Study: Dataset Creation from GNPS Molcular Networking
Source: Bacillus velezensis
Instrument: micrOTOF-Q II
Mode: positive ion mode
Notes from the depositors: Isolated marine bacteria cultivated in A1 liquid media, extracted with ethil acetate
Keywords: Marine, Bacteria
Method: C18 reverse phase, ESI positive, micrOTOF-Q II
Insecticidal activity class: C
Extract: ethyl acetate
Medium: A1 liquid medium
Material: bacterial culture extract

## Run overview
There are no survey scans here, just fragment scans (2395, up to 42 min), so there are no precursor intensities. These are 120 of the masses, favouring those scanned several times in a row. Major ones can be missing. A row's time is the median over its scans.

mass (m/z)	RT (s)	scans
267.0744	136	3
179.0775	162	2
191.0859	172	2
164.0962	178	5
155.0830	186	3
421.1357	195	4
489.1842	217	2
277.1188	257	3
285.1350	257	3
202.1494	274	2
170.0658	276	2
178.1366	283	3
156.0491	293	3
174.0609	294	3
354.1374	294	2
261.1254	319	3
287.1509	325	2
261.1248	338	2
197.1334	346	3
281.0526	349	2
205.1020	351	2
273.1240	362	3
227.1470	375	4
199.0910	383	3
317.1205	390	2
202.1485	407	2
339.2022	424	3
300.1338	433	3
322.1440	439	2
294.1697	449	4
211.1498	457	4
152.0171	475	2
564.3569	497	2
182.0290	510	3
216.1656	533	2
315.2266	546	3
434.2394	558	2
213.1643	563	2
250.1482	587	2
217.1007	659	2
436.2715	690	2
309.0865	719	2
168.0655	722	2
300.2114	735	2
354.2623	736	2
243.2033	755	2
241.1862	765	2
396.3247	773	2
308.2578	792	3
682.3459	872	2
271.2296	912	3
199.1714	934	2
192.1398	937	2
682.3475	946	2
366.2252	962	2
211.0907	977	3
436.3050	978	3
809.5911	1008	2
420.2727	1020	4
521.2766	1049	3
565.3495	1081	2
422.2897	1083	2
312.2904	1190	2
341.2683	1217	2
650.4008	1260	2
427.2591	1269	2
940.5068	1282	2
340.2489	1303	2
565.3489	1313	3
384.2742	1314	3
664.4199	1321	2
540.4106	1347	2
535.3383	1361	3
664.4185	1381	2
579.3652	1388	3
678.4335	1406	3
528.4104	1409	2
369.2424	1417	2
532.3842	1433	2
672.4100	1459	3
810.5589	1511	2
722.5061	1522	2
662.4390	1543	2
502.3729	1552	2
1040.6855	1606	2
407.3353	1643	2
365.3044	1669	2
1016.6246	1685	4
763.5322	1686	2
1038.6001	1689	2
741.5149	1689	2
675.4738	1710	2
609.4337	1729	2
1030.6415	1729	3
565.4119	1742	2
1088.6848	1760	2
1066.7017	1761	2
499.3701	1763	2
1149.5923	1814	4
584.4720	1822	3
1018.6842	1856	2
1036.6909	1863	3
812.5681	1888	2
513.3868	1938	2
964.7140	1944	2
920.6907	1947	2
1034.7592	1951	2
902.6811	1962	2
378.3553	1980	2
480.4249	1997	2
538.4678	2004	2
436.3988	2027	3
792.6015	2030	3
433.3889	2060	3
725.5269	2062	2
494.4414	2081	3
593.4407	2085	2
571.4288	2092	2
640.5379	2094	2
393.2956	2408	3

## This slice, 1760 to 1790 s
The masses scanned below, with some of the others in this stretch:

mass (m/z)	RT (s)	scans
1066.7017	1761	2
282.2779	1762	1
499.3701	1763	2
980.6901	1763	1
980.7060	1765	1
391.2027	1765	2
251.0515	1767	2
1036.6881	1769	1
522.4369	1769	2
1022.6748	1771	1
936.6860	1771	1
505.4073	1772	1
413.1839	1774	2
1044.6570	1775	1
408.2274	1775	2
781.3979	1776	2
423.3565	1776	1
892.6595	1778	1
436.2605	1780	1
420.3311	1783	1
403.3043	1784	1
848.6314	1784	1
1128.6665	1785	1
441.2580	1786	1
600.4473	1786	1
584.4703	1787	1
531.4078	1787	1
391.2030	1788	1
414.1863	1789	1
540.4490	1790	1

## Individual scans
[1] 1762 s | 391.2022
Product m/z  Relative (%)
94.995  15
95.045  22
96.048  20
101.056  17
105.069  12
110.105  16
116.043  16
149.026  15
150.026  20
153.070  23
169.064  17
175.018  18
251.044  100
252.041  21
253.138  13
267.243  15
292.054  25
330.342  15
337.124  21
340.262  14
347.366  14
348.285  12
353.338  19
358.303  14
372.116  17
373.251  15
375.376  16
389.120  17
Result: [M+H]+ of C22H31O4P; a weak lead is Isodecyl diphenyl phosphate, CC(C)CCCCCCCOP(=O)(Oc1ccccc1)Oc1ccccc1 or something close to it. Some main peaks are unassigned, so the spectrum may be mixed.

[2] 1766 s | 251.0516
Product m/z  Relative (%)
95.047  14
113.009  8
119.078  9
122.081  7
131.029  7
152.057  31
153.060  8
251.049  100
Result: Formula candidates: C8H15N2O3S2+, score 0.27.

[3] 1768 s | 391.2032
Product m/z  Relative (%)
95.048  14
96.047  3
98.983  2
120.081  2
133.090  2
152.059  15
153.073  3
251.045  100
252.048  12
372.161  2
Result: Likely formula C22H31O4P ([M+H]+, ion C22H32O4P+).
Annotated peaks:
  95.048: C6H7O+
  251.045: C12H12O4P+

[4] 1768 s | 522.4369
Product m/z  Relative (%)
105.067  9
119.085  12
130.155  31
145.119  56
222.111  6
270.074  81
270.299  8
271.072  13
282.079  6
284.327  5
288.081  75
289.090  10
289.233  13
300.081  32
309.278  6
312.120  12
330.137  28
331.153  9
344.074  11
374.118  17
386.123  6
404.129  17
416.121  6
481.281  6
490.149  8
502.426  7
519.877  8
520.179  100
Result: The ion is C28H60NO7+. A better scan would help confirm this. Some main peaks are unassigned, so the spectrum may be mixed.

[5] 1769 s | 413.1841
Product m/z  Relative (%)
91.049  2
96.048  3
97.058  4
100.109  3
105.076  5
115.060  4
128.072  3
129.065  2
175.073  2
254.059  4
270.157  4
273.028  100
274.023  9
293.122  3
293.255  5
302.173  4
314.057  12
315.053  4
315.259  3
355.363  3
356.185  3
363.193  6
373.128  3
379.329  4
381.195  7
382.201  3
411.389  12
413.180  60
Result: Likely formula C22H31O4P ([M+Na]+, ion C22H31NaO4P+). Class: Organic phosphoric acids and derivatives. Another ion of the same compound would help confirm this.
Annotated peaks:
  273.028: C12H11NaO4P+
  413.180: C22H31NaO4P+ precursor

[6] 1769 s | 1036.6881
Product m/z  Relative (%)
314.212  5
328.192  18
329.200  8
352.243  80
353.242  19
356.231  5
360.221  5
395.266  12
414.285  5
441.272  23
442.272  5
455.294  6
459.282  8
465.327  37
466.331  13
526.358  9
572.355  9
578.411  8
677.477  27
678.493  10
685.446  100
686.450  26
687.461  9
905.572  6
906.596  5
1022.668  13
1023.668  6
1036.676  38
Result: Likely Surfactin C, CC(C)CCCCCCCCCC1CC(O)=NC(CCC(=O)O)C(O)=NC(CC(C)C)C(O)=NC(CC(C)C)C(O)=NC(C(C)C)C(O)=NC(CC(=O)O)C(O)=NC(CC(C)C)C(O)=NC(CC(C)C)C(=O)O1 or a close isomer (C53H93N7O13, [M+H]+).
Possible structures for C53H93N7O13 [M+H]+ (probability):
  0.44 Surfactin C, CC(C)CCCCCCCCCC1CC(O)=NC(CCC(=O)O)C(O)=NC(CC(C)C)C(O)=NC(CC(C)C)C(O)=NC(C(C)C)C(O)=NC(CC(=O)O)C(O)=NC(CC(C)C)C(O)=NC(CC(C)C)C(=O)O1
  0.05 CCC(C)CCCCCCCCC1CC(O)=NC(CCC(=O)O)C(O)=NC(CC(C)C)C(O)=NC(CC(C)C)C(O)=NC(C(C)C)C(O)=NC(CC(=O)O)C(O)=NC(CC(C)C)C(O)=NC(CC(C)C)C(=O)O1
  0.03 Anteiso-C15 Ile2,7 surfactin, CCC(C)CCCCCCCCC1CC(=O)NC(CCC(=O)O)C(=O)NC(C(C)CC)C(=O)NC(CC(C)C)C(=O)NC(C(C)C)C(=O)NC(CC(=O)O)C(=O)NC(CC(C)C)C(=O)NC(C(C)CC)C(=O)O1
  0.03 Esperin, CCCCCCCCCCCCC1CC(=O)NC(CCC(=O)O)C(=O)NC(CC(C)C)C(=O)NC(CC(C)C)C(=O)NC(C(C)C)C(=O)NC(C(=O)NC(CC(C)C)C(=O)NC(CC(C)C)C(=O)O)CC(=O)O1
  0.45 none of these
Annotated peaks:
  1022.668: C52H92N7O13+ (CH2 lost)
  1036.676: C53H94N7O13+ precursor

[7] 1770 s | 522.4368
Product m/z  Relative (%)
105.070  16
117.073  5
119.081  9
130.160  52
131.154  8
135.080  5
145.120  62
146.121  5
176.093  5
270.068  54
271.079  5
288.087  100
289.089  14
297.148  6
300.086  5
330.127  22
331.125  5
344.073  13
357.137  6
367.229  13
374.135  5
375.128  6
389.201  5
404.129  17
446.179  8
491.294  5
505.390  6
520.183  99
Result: The ion is C28H60NO7+. A better scan would help confirm this. Some main peaks are unassigned, so the spectrum may be mixed.

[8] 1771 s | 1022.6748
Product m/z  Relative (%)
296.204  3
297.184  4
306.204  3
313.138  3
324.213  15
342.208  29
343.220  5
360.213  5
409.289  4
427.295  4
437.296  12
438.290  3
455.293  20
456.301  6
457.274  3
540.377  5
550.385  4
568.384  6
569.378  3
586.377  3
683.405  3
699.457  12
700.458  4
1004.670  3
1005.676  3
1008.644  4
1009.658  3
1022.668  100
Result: Likely formula C52H91N7O13 ([M+H]+, ion C52H92N7O13+).
Annotated peaks:
  1004.670: C52H90N7O12+ (H2O lost)
  1008.644: C51H90N7O13+ (CH2 lost)
  1022.668: C52H92N7O13+ precursor

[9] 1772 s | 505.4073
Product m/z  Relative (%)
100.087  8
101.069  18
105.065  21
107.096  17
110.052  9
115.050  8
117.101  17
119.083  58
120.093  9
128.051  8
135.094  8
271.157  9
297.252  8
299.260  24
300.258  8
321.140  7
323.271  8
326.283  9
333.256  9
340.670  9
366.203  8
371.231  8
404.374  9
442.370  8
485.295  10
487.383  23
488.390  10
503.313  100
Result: Small ions: 117.101 C5H13N2O+, 101.069 C4H9N2O+.

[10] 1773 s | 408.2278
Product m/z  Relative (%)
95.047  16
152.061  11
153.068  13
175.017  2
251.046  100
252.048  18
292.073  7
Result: Appears at about the same time as scan 5, and the two masses fit one molecule, C22H31O4P, as [M+Na]+ there and [M+NH4]+ here. C22H31O4P, [M+NH4]+: Isodecyl diphenyl phosphate or an isomer (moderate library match). CC(C)CCCCCCCOP(=O)(Oc1ccccc1)Oc1ccccc1.
Annotated peaks:
  95.047: C6H7O+
  251.046: C12H12O4P+

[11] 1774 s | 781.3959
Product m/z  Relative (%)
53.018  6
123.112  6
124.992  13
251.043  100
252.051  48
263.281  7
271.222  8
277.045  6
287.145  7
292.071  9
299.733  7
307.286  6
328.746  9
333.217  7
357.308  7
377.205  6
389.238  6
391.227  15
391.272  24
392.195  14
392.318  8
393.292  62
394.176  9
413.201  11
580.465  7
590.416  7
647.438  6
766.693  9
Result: Appears at about the same time as scan 10, and the two masses fit one molecule, C22H31O4P, as [M+NH4]+ there and [2M+H]+ here. The ion is then C44H63O8P2+.

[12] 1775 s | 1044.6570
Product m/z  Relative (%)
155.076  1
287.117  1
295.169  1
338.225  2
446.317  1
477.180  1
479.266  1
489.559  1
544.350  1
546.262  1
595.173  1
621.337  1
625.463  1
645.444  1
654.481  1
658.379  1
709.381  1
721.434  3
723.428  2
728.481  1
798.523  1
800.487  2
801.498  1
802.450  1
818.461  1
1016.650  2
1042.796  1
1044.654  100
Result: Best ion formula, uncertain: C52H91N7NaO13+. Another ion of the same compound would help confirm this.

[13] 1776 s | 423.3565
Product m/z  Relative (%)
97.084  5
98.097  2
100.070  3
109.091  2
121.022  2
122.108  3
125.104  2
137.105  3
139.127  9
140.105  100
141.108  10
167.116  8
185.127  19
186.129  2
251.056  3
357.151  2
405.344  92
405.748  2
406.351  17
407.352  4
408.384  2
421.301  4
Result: Best ion formula, uncertain: C25H47N2O3+.
Annotated peaks:
  140.105: C8H14NO+
  167.116: C9H15N2O+
  185.127: C9H17N2O2+
  405.344: C25H45N2O2+ (H2O lost)

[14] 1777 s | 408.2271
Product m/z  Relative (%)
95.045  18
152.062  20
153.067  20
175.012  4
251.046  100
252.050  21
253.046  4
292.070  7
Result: Comes out with scan 5, and together they fit one molecule, C22H31O4P, as [M+Na]+ there and [M+NH4]+ here. The ion is then C22H35NO4P+.
Annotated peaks:
  251.046: C12H12O4P+

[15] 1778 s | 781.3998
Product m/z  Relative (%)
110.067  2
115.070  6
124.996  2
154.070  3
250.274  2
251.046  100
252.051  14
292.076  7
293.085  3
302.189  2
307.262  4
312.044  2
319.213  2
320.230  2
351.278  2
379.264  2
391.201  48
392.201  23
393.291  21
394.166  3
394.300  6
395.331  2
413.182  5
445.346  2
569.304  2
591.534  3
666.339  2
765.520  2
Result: Elutes with scan 10, and the two masses fit one molecule, C22H31O4P, as [M+NH4]+ there and [2M+H]+ here. So this ion is probably C44H63O8P2+.

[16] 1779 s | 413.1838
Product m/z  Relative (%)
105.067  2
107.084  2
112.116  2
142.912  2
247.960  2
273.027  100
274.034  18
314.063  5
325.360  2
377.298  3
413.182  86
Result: Elutes with scan 10, and together they fit one molecule, C22H31O4P, as [M+NH4]+ there and [M+Na]+ here. Tentatively Isodecyl diphenyl phosphate, CC(C)CCCCCCCOP(=O)(Oc1ccccc1)Oc1ccccc1 (C22H31O4P, [M+Na]+).
Possible structures for C22H31O4P [M+Na]+ (probability):
  0.54 Isodecyl diphenyl phosphate, CC(C)CCCCCCCOP(=O)(Oc1ccccc1)Oc1ccccc1
  0.10 decyl diphenyl phosphate, CCCCCCCCCCOP(=O)(Oc1ccccc1)Oc1ccccc1
  0.03 3,7-dimethyloctyl diphenyl phosphate, CC(C)CCCC(C)CCOP(=O)(Oc1ccccc1)Oc1ccccc1
  0.33 none of these
Annotated peaks:
  273.027: C12H11NaO4P+
  413.182: C22H31NaO4P+ precursor

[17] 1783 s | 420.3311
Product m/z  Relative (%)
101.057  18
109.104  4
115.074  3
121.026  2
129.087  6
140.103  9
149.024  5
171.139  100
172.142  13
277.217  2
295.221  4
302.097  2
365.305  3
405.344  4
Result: Best ion formula, uncertain: C22H46NO6+.
Annotated peaks:
  171.139: C10H19O2+

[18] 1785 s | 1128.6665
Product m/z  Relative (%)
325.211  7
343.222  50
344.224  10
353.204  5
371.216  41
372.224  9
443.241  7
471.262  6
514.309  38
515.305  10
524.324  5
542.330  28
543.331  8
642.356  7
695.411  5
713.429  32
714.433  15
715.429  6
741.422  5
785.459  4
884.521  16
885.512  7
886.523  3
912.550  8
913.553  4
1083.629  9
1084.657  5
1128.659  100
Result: Likely formula C54H90N6O18 ([M+NH4]+, ion C54H94N7O18+).
Possible structures for C54H90N6O18 [M+NH4]+ (probability):
  0.25 valinomycin, CC1OC(=O)C(C(C)C)N=C(O)C(C(C)C)OC(=O)C(C(C)C)N=C(O)C(C)OC(=O)C(C(C)C)N=C(O)C(C(C)C)OC(=O)C(C(C)C)N=C(O)C(C)OC(=O)C(C(C)C)N=C(O)C(C(C)C)OC(=O)C(C(C)C)N=C1O
  0.10 CC1OC(=O)C(C(C)C)NC(=O)C(C(C)C)NC(=O)C(C(C)C)OC(=O)C(C)OC(=O)C(C(C)C)NC(=O)C(C(C)C)OC(=O)C(C(C)C)NC(=O)C(C)OC(=O)C(C(C)C)NC(=O)C(C(C)C)OC(=O)C(C(C)C)NC1=O
  0.65 none of these

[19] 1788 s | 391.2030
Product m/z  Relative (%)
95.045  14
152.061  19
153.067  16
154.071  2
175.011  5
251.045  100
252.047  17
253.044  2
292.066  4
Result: Likely formula C22H31O4P ([M+H]+, ion C22H32O4P+). Class: Organic phosphoric acids and derivatives.
Annotated peaks:
  153.067: C5H14O3P+
  251.045: C12H12O4P+

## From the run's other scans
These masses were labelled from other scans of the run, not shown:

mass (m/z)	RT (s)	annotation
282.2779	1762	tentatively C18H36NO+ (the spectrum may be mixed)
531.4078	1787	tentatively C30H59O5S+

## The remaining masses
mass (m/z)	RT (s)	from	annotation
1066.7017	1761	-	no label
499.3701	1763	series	likely an ethoxylated polymer, one of a series 44.026 Da apart in neutral mass
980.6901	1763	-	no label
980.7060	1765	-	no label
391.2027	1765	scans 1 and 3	tentatively Isodecyl diphenyl phosphate or an isomer, C22H31O4P [M+H]+ (the spectrum may be mixed), usually a lab contaminant
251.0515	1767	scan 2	no label
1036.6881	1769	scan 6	likely Surfactin C or an isomer, C53H93N7O13 [M+H]+
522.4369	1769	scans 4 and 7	probably C28H60NO7+ (the spectrum may be mixed)
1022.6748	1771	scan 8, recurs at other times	probably C52H91N7O13 [M+H]+ (perhaps background, or a peak's tail)
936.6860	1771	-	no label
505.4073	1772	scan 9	no label
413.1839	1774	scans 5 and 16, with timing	probably [M+Na]+ of the molecule that gives 408.2274 (tentatively Isodecyl diphenyl phosphate or an isomer), usually a lab contaminant
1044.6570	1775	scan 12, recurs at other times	tentatively C52H91N7NaO13+ (perhaps background, or a peak's tail)
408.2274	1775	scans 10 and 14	tentatively Isodecyl diphenyl phosphate or an isomer, C22H31O4P [M+NH4]+, usually a lab contaminant
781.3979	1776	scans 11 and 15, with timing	probably [2M+H]+ of the molecule that gives 408.2274 (tentatively Isodecyl diphenyl phosphate or an isomer), usually a lab contaminant
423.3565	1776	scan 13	tentatively C25H47N2O3+
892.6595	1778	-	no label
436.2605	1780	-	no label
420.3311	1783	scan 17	tentatively C22H46NO6+
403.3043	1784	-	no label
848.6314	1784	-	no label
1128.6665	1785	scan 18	probably C54H90N6O18 [M+NH4]+
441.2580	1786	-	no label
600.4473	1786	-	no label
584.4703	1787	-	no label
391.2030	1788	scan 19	probably C22H31O4P [M+H]+
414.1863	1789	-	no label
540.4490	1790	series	likely an ethoxylated polymer, one of a series 44.026 Da apart in neutral mass

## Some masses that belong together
- At 1775 s, 3 masses probably come from one molecule, tentatively Isodecyl diphenyl phosphate or an isomer (C22H31O4P), usually a lab contaminant: 408.2274 [M+NH4]+, 413.1839 [M+Na]+ and 781.3979 [2M+H]+.